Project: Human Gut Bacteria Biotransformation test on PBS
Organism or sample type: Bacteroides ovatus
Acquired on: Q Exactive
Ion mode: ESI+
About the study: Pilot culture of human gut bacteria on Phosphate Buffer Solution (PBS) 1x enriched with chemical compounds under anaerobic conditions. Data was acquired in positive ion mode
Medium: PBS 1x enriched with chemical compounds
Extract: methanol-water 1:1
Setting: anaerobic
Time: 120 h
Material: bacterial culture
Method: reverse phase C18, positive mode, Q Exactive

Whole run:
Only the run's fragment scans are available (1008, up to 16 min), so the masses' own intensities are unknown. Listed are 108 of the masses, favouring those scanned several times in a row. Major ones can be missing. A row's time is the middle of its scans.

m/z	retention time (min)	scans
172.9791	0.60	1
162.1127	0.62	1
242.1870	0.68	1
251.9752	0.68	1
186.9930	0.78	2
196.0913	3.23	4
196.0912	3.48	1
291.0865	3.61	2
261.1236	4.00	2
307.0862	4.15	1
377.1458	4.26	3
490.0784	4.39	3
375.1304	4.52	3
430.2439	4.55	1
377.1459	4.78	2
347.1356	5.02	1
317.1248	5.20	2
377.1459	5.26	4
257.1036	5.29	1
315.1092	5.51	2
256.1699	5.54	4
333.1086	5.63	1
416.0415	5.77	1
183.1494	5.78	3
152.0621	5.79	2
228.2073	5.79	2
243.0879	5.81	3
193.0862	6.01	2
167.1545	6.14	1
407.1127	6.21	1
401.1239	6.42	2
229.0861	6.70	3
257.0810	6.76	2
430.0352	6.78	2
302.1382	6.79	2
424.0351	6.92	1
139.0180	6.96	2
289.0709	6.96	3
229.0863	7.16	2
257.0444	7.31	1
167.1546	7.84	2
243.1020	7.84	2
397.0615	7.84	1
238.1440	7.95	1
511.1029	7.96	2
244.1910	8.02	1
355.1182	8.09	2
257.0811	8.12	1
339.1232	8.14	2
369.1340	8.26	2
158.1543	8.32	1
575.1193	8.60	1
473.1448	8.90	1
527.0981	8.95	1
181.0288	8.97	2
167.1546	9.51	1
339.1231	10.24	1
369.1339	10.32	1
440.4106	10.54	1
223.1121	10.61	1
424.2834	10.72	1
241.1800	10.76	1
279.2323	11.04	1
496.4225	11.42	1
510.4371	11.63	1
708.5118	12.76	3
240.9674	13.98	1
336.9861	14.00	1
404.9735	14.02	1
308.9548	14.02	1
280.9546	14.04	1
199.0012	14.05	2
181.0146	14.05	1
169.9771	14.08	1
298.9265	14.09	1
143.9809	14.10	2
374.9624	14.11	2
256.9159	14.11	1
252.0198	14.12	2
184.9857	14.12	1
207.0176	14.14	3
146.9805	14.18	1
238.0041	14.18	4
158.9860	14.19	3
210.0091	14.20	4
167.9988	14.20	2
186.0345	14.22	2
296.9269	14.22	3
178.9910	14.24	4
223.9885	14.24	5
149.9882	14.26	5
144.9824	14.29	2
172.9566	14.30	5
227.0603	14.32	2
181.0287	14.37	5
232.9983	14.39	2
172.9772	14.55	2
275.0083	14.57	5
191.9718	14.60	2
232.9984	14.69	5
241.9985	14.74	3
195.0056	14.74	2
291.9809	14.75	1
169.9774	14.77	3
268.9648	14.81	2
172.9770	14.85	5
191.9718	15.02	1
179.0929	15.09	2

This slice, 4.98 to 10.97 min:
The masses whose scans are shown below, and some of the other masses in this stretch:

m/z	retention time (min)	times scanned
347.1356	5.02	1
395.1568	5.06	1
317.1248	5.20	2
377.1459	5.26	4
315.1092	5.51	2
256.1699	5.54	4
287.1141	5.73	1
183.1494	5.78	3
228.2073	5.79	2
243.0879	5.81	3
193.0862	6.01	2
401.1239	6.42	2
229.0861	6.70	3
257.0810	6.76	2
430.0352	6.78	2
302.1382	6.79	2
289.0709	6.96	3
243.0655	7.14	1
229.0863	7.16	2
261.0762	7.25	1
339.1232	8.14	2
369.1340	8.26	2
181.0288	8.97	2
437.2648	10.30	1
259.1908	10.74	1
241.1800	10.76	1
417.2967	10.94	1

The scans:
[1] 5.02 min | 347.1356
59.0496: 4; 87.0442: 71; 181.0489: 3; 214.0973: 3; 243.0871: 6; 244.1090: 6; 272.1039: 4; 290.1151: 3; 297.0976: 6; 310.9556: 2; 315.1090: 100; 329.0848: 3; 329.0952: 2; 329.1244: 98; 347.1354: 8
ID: Likely formula C16H18N4O5 ([M+H]+, ion C16H19N4O5+).

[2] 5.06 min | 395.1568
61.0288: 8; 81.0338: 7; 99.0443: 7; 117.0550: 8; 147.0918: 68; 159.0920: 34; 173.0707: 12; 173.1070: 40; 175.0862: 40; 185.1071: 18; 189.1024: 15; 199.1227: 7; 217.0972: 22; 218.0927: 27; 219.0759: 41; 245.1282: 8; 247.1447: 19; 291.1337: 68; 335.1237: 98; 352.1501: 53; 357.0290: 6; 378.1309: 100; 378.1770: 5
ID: Likely formula C17H22N4O7 ([M+H]+, ion C17H23N4O7+).
Structure candidates for C17H22N4O7 [M+H]+, most likely first: Cc1cc2nc(C(=O)NC(N)=O)c(=O)n(CC(O)C(O)C(O)CO)c2cc1C (in silico) (0.11); other (0.89)

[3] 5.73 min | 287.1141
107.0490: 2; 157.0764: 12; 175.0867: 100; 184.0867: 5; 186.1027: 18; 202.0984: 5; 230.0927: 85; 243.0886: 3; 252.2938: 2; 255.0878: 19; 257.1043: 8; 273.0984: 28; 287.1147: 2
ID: Likely formula C14H14N4O3 ([M+H]+, ion C14H15N4O3+).
Structure candidates for C14H14N4O3 [M+H]+, most likely first: 10-(methoxymethyl)-7,8-dimethylbenzo[g]pteridine-2,4-dione, COCn1c2nc(=O)[nH]c(=O)c-2nc2cc(C)c(C)cc21 (0.32); 10-(2-hydroxyethyl)-7,8-dimethylbenzo[g]pteridine-2,4-dione, Cc1cc2nc3c(=O)[nH]c(=O)nc-3n(CCO)c2cc1C (0.08); COCn1c(=O)nc(O)c2nc3cc(C)c(C)cc3nc21 (in silico) (0.04); Cc1cc2c(cc1C)[n+]([O-])c1c(=O)n(C)c(=O)nc-1n2C (0.03); other (0.53)

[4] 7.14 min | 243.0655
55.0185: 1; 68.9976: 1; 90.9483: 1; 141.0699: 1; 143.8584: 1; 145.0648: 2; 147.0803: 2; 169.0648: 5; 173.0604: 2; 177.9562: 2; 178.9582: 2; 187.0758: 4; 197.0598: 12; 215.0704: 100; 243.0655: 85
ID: Likely formula C14H10O4 ([M+H]+, ion C14H11O4+).
Structure candidates for C14H10O4 [M+H]+, most likely first: Moracin M, Oc1cc(O)cc(-c2cc3ccc(O)cc3o2)c1 (0.39); piceatannolquinone, O=C1C=CC(C=Cc2cc(O)cc(O)c2)=CC1=O (0.10); other (0.51)

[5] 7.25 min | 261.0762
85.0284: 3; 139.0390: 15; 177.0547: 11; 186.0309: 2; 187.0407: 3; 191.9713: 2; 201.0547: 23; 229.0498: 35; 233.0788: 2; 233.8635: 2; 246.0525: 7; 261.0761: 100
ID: Ion formula C14H13O5+; adduct and structure open.

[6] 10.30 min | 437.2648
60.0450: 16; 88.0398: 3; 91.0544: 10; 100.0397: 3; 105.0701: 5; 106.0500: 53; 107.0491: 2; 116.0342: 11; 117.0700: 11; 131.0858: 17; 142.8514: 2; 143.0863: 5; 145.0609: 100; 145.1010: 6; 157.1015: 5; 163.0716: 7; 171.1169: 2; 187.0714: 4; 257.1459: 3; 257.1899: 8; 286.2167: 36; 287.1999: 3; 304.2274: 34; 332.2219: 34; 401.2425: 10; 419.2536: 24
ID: Ion formula C23H37N2O6+; adduct and structure open.

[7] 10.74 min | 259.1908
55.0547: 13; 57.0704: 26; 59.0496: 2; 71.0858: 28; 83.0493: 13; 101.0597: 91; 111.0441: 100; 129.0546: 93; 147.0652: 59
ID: Likely Mono(2-ethylhexyl) adipate, CCCCC(CC)COC(=O)CCCCC(=O)O or a close isomer (C14H26O4, [M+H]+).
Structure candidates for C14H26O4 [M+H]+, most likely first: Mono(2-ethylhexyl) adipate, CCCCC(CC)COC(=O)CCCCC(=O)O (0.40); Diisobutyl adipate, CC(C)COC(=O)CCCCC(=O)OCC(C)C (0.04); other (0.56)

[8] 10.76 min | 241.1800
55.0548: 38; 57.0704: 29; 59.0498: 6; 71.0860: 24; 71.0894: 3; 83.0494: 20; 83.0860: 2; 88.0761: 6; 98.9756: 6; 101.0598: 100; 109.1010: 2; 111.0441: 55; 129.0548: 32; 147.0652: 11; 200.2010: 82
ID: Appears at about the same time as scan 7, and together they fit one molecule, C14H26O4, as [M+H]+ there and [M+H-H2O]+ here. The ion is then C14H25O3+.

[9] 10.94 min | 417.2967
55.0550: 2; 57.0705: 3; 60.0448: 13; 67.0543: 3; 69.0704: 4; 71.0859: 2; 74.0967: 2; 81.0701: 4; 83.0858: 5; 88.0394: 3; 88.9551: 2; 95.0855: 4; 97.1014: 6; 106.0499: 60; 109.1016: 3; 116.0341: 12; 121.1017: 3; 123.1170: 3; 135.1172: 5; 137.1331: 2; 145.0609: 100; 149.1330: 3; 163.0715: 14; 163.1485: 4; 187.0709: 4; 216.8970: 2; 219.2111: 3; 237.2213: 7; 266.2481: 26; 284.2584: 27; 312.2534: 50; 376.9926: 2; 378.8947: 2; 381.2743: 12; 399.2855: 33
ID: Likely formula C21H40N2O6 ([M+H]+, ion C21H41N2O6+).
Structure candidates for C21H40N2O6 [M+H]+, most likely first: CCCCCCCCCCCCCC(O)CC(=O)NCC(=O)NC(CO)C(=O)O (in silico) (0.15); CC(C)CCCCCCCCCCC(O)CC(=O)NCC(=O)NC(CO)C(=O)O (in silico) (0.06); other (0.79)

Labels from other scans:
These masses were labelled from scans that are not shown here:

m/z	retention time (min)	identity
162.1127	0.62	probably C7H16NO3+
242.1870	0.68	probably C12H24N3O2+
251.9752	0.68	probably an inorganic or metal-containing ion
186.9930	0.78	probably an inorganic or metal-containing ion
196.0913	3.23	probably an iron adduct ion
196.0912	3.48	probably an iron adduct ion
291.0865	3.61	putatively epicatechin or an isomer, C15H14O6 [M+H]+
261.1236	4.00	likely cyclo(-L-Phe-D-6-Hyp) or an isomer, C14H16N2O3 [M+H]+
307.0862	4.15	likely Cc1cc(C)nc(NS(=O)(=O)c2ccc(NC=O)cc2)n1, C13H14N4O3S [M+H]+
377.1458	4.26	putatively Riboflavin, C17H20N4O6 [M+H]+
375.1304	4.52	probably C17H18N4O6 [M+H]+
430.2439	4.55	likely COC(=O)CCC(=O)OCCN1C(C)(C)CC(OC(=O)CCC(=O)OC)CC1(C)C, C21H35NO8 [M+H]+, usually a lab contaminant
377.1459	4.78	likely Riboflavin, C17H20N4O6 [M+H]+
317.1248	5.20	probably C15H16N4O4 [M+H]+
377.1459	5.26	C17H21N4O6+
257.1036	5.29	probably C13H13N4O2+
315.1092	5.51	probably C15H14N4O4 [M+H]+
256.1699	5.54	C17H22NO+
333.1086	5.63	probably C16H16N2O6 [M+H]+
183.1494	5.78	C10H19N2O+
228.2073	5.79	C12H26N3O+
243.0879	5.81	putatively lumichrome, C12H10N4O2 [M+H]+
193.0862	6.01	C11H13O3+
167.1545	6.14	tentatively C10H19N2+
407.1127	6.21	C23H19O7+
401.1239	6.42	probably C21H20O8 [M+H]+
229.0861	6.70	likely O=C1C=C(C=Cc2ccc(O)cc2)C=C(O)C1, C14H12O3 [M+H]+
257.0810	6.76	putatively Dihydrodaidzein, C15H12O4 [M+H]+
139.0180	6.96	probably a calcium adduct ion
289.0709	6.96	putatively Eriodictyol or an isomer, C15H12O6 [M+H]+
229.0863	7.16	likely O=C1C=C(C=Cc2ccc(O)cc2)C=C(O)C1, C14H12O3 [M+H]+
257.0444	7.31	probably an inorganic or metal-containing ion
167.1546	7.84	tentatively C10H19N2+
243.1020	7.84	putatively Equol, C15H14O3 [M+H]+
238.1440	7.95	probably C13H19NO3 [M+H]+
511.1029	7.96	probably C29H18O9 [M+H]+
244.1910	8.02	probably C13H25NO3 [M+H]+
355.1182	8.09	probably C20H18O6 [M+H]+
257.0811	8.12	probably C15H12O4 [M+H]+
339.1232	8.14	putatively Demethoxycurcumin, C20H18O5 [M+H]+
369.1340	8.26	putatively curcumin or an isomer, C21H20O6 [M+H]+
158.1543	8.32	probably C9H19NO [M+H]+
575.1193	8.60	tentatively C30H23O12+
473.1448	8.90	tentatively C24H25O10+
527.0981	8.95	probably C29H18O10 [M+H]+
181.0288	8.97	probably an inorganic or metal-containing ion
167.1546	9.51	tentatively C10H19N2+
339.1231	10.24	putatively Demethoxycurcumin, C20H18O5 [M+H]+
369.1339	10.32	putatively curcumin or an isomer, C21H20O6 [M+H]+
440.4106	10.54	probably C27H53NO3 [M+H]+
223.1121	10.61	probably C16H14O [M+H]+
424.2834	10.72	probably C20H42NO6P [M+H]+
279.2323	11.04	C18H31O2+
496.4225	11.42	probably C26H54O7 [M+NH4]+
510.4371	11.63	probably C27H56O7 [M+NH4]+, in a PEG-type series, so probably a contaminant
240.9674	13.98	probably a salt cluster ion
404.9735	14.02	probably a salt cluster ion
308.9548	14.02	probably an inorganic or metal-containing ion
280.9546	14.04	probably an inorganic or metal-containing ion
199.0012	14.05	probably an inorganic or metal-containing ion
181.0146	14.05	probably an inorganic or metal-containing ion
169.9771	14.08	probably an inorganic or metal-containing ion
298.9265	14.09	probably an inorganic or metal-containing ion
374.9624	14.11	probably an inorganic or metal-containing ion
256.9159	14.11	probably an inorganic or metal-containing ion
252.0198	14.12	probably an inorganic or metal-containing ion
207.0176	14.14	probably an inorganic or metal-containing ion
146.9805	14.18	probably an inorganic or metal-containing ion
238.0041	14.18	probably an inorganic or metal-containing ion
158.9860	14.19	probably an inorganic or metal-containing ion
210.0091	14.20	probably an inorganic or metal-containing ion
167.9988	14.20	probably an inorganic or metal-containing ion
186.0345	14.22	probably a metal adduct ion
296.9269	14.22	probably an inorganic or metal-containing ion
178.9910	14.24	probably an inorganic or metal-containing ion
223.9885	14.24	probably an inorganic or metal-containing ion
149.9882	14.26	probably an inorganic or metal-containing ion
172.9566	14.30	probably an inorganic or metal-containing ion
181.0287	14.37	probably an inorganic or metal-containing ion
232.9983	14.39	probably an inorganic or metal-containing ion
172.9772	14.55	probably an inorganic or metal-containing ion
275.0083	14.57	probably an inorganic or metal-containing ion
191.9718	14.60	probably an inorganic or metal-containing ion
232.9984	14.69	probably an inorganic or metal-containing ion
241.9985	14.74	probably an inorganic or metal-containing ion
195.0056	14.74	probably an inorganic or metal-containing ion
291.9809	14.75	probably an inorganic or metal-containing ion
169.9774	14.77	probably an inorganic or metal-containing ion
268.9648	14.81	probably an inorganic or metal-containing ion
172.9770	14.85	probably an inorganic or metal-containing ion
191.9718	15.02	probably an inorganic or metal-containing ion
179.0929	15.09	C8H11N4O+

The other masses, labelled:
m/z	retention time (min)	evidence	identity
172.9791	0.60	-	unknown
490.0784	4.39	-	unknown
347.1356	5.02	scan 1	probably C16H18N4O5 [M+H]+
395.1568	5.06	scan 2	probably C17H22N4O7 [M+H]+
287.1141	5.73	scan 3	probably C14H14N4O3 [M+H]+
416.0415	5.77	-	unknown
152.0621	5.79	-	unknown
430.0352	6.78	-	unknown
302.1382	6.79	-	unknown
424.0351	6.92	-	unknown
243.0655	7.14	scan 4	probably C14H10O4 [M+H]+
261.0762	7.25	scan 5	C14H13O5+
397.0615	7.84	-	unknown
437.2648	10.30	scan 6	C23H37N2O6+
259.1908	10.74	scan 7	likely Mono(2-ethylhexyl) adipate or an isomer, C14H26O4 [M+H]+, usually a lab contaminant
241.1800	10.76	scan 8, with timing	probably [M+H-H2O]+ of the molecule that gives 259.1908 (likely Mono(2-ethylhexyl) adipate or an isomer), usually a lab contaminant
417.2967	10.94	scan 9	probably C21H40N2O6 [M+H]+
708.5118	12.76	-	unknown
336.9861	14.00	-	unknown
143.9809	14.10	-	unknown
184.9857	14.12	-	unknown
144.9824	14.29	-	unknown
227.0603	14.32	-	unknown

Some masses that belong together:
- At 10.74 min, 2 masses probably come from one molecule, likely Mono(2-ethylhexyl) adipate or an isomer (C14H26O4), usually a lab contaminant: 259.1908 [M+H]+ and 241.1800 [M+H-H2O]+.